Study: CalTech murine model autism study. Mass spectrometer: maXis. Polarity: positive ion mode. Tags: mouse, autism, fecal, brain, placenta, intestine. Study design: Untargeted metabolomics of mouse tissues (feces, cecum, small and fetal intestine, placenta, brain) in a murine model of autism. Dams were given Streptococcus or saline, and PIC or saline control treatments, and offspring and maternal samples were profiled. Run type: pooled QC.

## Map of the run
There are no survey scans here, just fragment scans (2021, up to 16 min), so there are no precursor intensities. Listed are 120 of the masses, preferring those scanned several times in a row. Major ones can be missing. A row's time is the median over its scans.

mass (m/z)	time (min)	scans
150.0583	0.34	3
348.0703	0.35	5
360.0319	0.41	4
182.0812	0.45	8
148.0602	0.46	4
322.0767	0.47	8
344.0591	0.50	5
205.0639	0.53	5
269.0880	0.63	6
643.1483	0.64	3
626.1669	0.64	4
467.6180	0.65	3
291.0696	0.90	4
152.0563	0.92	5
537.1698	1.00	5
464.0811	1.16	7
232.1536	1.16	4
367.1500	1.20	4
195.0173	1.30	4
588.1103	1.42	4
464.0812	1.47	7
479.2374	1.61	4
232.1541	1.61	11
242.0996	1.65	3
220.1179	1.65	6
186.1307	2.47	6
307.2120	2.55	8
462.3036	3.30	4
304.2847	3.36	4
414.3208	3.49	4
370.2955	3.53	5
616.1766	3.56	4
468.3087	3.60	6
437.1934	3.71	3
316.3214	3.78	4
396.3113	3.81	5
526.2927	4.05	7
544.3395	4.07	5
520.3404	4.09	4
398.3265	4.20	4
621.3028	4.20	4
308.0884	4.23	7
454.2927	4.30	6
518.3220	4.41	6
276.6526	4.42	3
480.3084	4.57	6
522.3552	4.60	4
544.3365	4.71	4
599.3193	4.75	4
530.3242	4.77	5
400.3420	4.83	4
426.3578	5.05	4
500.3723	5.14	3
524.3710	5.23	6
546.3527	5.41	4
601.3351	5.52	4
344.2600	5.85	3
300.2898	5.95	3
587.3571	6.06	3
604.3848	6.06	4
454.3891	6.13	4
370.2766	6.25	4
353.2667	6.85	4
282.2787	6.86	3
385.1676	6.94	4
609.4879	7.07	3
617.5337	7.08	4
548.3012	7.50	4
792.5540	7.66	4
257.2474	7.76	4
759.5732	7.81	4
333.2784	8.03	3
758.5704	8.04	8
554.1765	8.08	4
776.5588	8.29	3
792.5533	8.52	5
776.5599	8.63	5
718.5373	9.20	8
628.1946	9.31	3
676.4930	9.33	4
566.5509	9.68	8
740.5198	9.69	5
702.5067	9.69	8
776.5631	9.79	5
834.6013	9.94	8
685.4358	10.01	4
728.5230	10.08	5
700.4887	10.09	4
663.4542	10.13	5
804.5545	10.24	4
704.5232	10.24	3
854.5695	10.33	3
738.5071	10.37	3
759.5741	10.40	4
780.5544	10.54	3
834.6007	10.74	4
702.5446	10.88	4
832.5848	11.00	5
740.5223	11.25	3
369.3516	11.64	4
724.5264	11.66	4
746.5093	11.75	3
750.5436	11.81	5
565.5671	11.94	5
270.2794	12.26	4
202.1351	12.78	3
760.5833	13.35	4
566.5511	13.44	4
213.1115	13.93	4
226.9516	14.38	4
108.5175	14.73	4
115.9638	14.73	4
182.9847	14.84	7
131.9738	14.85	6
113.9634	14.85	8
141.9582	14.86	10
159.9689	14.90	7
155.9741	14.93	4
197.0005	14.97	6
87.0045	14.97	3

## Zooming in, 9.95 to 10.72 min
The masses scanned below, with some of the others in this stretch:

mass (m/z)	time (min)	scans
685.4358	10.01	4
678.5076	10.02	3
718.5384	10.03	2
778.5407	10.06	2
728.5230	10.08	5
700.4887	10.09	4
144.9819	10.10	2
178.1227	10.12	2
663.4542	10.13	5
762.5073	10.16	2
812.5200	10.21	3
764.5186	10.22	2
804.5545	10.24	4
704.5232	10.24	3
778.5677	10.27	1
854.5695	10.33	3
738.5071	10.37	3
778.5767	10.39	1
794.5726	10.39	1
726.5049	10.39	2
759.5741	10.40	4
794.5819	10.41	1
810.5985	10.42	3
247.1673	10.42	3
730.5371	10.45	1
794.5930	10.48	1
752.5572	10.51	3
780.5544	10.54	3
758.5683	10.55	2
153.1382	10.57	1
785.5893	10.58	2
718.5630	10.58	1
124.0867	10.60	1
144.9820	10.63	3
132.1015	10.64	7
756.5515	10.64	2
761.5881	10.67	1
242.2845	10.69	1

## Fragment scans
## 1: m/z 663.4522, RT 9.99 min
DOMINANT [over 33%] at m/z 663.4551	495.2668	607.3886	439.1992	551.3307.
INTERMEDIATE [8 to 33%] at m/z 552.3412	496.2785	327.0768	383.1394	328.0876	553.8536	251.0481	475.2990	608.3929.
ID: Likely formula C42H63O4P ([M+H]+, ion C42H64O4P+).

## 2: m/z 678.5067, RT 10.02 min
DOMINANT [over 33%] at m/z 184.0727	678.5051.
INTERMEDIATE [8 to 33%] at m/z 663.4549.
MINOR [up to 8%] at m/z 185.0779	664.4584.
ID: Level 3: PC 28:0 | C36H72NO8P | [M+H]+.
Peak formulas, by exact mass:
- m/z 678.5051 C36H73NO8P+ (precursor)
- m/z 184.0727 C5H15NO4P+

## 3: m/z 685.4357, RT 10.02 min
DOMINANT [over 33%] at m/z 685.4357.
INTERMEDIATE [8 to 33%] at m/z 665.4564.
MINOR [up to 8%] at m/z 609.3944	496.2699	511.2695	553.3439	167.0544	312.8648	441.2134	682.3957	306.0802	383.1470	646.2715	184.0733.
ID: Ion formula C42H63NaO4P+; adduct and structure open. Another ion of the same compound would help confirm this.

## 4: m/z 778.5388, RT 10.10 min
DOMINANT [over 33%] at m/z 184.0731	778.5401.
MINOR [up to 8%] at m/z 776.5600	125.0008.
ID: Level 3: PC 36:6 | C44H76NO8P | [M+H]+. Sum composition; the individual chains are not resolved.
Peak formulas, by exact mass:
- m/z 778.5401 C44H77NO8P+ (precursor)
- m/z 184.0731 C5H15NO4P+

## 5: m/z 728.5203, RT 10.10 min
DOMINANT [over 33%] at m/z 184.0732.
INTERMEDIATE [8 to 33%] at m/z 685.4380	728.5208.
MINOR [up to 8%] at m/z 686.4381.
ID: Level 3: PC 32:3 | C40H74NO8P | [M+H]+. Sum composition; the individual chains are not resolved.
Peak formulas, by exact mass:
- m/z 728.5208 C40H75NO8P+ (precursor)
- m/z 184.0732 C5H15NO4P+

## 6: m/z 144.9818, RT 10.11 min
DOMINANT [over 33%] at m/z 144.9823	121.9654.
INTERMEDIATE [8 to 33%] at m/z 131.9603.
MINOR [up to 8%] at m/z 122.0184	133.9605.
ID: Best ion formula, uncertain: C2H7ClO3P+. This scan alone may not settle the call. Some main peaks are unassigned, so the spectrum may be mixed.

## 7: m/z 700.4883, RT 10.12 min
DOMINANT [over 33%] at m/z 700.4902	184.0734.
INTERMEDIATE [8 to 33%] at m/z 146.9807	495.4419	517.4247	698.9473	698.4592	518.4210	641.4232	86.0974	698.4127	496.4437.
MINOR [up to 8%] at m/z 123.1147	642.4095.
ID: Elutes with scan 2, and the two masses fit one molecule, C36H72NO8P, as [M+H]+ there and [M+Na]+ here. The ion is then C36H72NNaO8P+.
Peak formulas, by exact mass:
- m/z 700.4902 C36H72NNaO8P+ (precursor)
- m/z 642.4095 C32H62NNaO8P+ (C4H10 lost)
- m/z 517.4247 C33H57O4+
- m/z 146.9807 C2H5NaO4P+

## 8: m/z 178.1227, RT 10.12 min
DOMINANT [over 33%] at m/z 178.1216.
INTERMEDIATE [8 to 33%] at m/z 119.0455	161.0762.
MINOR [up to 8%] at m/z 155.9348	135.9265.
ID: Best ion formula, uncertain: C11H16NO+.

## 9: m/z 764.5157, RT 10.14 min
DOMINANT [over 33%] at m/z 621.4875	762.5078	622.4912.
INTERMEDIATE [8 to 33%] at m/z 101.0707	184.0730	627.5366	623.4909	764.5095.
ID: Best ion formula, uncertain: C41H76NNaO8P+. Another ion of the same compound would help confirm this. Confidence 0.63.

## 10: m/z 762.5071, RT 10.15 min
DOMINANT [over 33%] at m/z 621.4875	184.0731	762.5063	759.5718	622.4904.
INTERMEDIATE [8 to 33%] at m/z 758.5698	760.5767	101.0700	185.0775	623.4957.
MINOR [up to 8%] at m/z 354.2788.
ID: Ion formula C43H73NO8P+; adduct and structure open. Confidence 0.98. Likely class: Glycerophospholipids.
Peak formulas, by exact mass:
- m/z 762.5063 C43H73NO8P+ (precursor)
- m/z 621.4875 C41H65O4+ (C2H8NO4P lost)
- m/z 354.2788 C24H36NO+
- m/z 184.0731 C5H15NO4P+

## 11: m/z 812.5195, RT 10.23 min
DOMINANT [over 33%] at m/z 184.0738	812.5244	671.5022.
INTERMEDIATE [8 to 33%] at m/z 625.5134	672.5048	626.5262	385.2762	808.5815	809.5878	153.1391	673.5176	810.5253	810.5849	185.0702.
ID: Best ion formula, uncertain: C45H76NNaO8P+. Confidence 0.74.
Peak formulas, by exact mass:
- m/z 812.5244 C45H76NNaO8P+ (precursor)
- m/z 385.2762 C28H35N+•

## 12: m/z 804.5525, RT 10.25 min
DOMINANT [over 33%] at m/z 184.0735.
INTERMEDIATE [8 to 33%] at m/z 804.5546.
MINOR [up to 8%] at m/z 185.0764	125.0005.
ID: [M+H]+ of PC 38:7, C46H78NO8P. Confidence 0.99.
Peak formulas, by exact mass:
- m/z 804.5546 C46H79NO8P+ (precursor)
- m/z 184.0735 C5H15NO4P+
- m/z 125.0005 C2H6O4P+

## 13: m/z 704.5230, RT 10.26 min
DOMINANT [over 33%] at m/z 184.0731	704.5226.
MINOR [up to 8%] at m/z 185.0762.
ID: Likely formula C38H74NO8P ([M+H]+, ion C38H75NO8P+). Confidence 0.96.
Peak formulas, by exact mass:
- m/z 704.5226 C38H75NO8P+ (precursor)
- m/z 184.0731 C5H15NO4P+

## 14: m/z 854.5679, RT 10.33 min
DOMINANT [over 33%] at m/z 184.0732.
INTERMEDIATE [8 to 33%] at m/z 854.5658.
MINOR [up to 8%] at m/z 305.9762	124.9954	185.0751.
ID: Level 3: PC 42:10 | C50H80NO8P | [M+H]+. Sum composition; the individual chains are not resolved.
Peak formulas, by exact mass:
- m/z 854.5658 C50H81NO8P+ (precursor)
- m/z 184.0732 C5H15NO4P+

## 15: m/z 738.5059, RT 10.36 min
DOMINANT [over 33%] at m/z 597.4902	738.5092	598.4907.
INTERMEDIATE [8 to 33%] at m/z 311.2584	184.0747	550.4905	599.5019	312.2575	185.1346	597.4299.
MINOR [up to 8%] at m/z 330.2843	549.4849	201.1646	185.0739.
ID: Ion formula C41H73NO8P+; adduct and structure open. This scan alone may not settle the call.

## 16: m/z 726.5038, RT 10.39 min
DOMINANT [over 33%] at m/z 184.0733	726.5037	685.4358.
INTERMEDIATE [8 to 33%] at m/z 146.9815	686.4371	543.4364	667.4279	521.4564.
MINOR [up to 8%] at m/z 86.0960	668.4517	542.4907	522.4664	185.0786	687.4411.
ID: Best ion formula, uncertain: C40H73NO8P+. This scan alone may not settle the call.

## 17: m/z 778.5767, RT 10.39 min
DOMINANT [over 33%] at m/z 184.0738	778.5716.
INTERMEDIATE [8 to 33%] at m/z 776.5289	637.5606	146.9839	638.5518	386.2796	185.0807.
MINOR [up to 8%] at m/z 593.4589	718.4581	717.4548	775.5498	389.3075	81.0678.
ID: Ion formula C45H81NO7P+; adduct and structure open. This scan alone may not settle the call. Confidence 0.91.
Peak formulas, by exact mass:
- m/z 778.5716 C45H81NO7P+ (precursor)
- m/z 638.5518 C42H72NO3+ (C3H9O4P lost)
- m/z 386.2796 C21H41NO3P+
- m/z 185.0807 C9H13O4+
- m/z 184.0738 C5H15NO4P+
- m/z 146.9839 C4H4O4P+

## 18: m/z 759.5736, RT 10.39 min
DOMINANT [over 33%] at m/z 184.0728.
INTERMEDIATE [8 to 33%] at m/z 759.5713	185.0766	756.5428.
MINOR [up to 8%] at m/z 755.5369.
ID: Tentatively the lipid PC 34:2 (C42H80NO8P, [M+H]+). The selected precursor is its M+1 isotope peak. Confidence 0.50.

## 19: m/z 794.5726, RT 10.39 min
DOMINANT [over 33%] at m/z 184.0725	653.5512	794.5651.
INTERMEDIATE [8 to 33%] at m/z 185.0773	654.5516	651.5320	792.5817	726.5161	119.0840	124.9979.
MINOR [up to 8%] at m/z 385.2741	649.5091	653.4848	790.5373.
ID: Precursor loses C2H8NO4P to 653.5512.

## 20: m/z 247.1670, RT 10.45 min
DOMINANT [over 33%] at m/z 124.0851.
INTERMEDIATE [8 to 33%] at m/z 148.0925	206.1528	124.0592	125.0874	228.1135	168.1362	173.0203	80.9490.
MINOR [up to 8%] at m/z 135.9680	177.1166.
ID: Best ion formula, uncertain: C12H19N6+. This scan alone may not settle the call. Some main peaks are unassigned, so the spectrum may be mixed.

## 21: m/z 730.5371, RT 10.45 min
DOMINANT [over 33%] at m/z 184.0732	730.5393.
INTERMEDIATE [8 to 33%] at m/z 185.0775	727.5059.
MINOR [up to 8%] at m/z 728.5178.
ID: Fragments are those of a phosphatidylcholine. Mass fits PC 32:2, C40H76NO8P, as [M+H]+.
Peak formulas, by exact mass:
- m/z 730.5393 C40H77NO8P+ (precursor)
- m/z 184.0732 C5H15NO4P+

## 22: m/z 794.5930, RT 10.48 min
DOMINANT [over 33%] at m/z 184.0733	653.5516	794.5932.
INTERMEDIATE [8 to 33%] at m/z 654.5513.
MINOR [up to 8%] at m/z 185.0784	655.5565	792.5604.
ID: Best ion formula, uncertain: C42H85NO10P+. Confidence 0.65.
Peak formulas, by exact mass:
- m/z 794.5932 C42H85NO10P+ (precursor)
- m/z 184.0733 C5H15NO4P+

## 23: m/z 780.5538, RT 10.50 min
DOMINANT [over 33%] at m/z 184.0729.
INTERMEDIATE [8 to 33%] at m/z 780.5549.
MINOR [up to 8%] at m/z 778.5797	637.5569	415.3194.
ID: Best ion formula, uncertain: C42H80NNaO8P+. Another ion of the same compound would help confirm this. Confidence 0.84.

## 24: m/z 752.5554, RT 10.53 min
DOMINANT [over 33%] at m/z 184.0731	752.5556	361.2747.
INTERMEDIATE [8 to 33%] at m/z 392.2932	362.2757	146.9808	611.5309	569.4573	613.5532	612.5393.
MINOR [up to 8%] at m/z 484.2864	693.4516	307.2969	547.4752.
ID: Ion formula C43H79NO7P+; adduct and structure open. Confidence 0.98.
Peak formulas, by exact mass:
- m/z 613.5532 C41H73O3+ (C2H6NO4P lost)
- m/z 569.4573 C37H61O4+
- m/z 361.2747 C23H37O3+
- m/z 184.0731 C5H15NO4P+

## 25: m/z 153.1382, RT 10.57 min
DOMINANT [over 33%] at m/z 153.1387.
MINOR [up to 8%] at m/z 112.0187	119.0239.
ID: Best ion formula, uncertain: C9H17N2+. This scan alone may not settle the call.

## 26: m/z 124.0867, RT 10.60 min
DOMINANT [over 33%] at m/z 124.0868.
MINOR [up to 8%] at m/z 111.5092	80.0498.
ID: Ion formula C6H10N3+; adduct and structure open. This scan alone may not settle the call.

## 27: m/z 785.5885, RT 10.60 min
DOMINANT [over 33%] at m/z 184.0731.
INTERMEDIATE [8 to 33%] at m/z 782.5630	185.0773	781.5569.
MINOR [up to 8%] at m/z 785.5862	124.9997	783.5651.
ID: Likely the lipid PC 36:3 (C44H82NO8P, [M+H]+). The selected precursor is its M+1 isotope peak. Confidence 0.75.

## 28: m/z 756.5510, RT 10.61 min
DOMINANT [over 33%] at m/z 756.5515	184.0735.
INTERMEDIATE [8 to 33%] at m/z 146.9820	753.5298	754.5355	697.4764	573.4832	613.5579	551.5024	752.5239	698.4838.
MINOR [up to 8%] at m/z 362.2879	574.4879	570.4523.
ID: Likely formula C42H78NO8P ([M+H]+, ion C42H79NO8P+). Confidence 0.82.
Peak formulas, by exact mass:
- m/z 756.5515 C42H79NO8P+ (precursor)
- m/z 698.4838 C39H71O8P+•
- m/z 697.4764 C39H70O8P+ (C3H9N lost)
- m/z 551.5024 C35H67O4+
- m/z 362.2879 C19H40NO5+
- m/z 184.0735 C5H15NO4P+

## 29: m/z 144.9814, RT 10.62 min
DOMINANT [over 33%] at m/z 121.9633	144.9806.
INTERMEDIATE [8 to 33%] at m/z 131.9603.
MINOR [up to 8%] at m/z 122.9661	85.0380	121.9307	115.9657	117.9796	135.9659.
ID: Reads as inorganic or metal-containing ion. Confidence 0.80.

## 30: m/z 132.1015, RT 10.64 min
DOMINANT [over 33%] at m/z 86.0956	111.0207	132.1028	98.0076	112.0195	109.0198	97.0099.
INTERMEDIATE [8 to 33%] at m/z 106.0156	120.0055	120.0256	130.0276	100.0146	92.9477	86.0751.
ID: Tentatively Leucine, CC(C)CC(N)C(=O)O or a related isomer (C6H13NO2, [M+H]+). Some main peaks are unassigned, so the spectrum may be mixed.

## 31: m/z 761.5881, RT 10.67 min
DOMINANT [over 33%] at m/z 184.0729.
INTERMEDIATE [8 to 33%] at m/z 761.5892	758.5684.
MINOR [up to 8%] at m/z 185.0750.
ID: Tentatively the lipid PC 34:1 (C42H82NO8P, [M+H]+). The selected precursor is its M+1 isotope peak. Confidence 0.63.

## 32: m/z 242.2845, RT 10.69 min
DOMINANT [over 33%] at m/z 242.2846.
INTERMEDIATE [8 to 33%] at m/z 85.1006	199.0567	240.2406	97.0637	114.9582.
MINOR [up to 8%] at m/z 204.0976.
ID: Ion formula C16H36N+; adduct and structure open.

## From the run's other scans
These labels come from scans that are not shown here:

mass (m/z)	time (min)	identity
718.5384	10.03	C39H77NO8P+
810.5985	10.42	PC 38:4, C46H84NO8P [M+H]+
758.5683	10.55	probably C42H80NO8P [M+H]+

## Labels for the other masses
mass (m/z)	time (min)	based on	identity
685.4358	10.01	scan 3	probably C42H63NaO4P+
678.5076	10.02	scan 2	PC 28:0, C36H72NO8P [M+H]+
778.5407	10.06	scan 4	PC 36:6, C44H76NO8P [M+H]+
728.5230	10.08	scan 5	PC 32:3, C40H74NO8P [M+H]+
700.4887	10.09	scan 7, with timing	probably [M+Na]+ of the molecule that gives 678.5076 (PC 28:0)
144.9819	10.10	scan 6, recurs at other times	tentatively C2H7ClO3P+ (the spectrum may be mixed) (perhaps background, or a peak's tail)
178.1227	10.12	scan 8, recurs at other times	tentatively C11H16NO+ (perhaps background, or a peak's tail)
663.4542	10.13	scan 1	probably C42H63O4P [M+H]+
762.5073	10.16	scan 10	C43H73NO8P+
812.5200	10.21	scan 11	tentatively C45H76NNaO8P+
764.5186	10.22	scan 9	tentatively C41H76NNaO8P+
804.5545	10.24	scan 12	PC 38:7, C46H78NO8P [M+H]+
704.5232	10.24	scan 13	probably C38H74NO8P [M+H]+
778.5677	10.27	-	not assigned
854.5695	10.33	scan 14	PC 42:10, C50H80NO8P [M+H]+
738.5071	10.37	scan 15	probably C41H73NO8P+
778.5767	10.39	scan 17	probably C45H81NO7P+
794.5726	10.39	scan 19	not assigned
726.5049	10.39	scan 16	tentatively C40H73NO8P+
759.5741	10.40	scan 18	perhaps an isotope peak of C42H81NO8P+
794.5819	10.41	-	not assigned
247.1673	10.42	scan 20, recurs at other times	tentatively C12H19N6+ (the spectrum may be mixed) (perhaps background, or a peak's tail)
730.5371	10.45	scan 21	PC 32:2, C40H76NO8P [M+H]+
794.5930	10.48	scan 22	tentatively C42H85NO10P+
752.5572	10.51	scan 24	C43H79NO7P+
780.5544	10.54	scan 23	tentatively C42H80NNaO8P+
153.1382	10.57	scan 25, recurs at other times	tentatively C9H17N2+ (perhaps background, or a peak's tail)
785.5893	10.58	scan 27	perhaps an isotope peak of C44H83NO8P+
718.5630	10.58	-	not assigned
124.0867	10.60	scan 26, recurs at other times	probably C6H10N3+ (perhaps background, or a peak's tail)
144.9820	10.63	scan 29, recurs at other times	probably an inorganic or metal-containing ion (perhaps background, or a peak's tail)
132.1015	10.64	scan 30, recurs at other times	tentatively Leucine or an isomer, C6H13NO2 [M+H]+ (the spectrum may be mixed) (perhaps background, or a peak's tail)
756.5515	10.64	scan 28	probably C42H78NO8P [M+H]+
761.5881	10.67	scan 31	perhaps an isotope peak of C42H83NO8P+
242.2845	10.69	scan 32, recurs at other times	probably C16H36N+ (perhaps background, or a peak's tail)

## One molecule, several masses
- At 10.02 min, 2 masses probably come from one molecule, PC 28:0 (C36H72NO8P): 678.5076 [M+H]+ and 700.4887 [M+Na]+.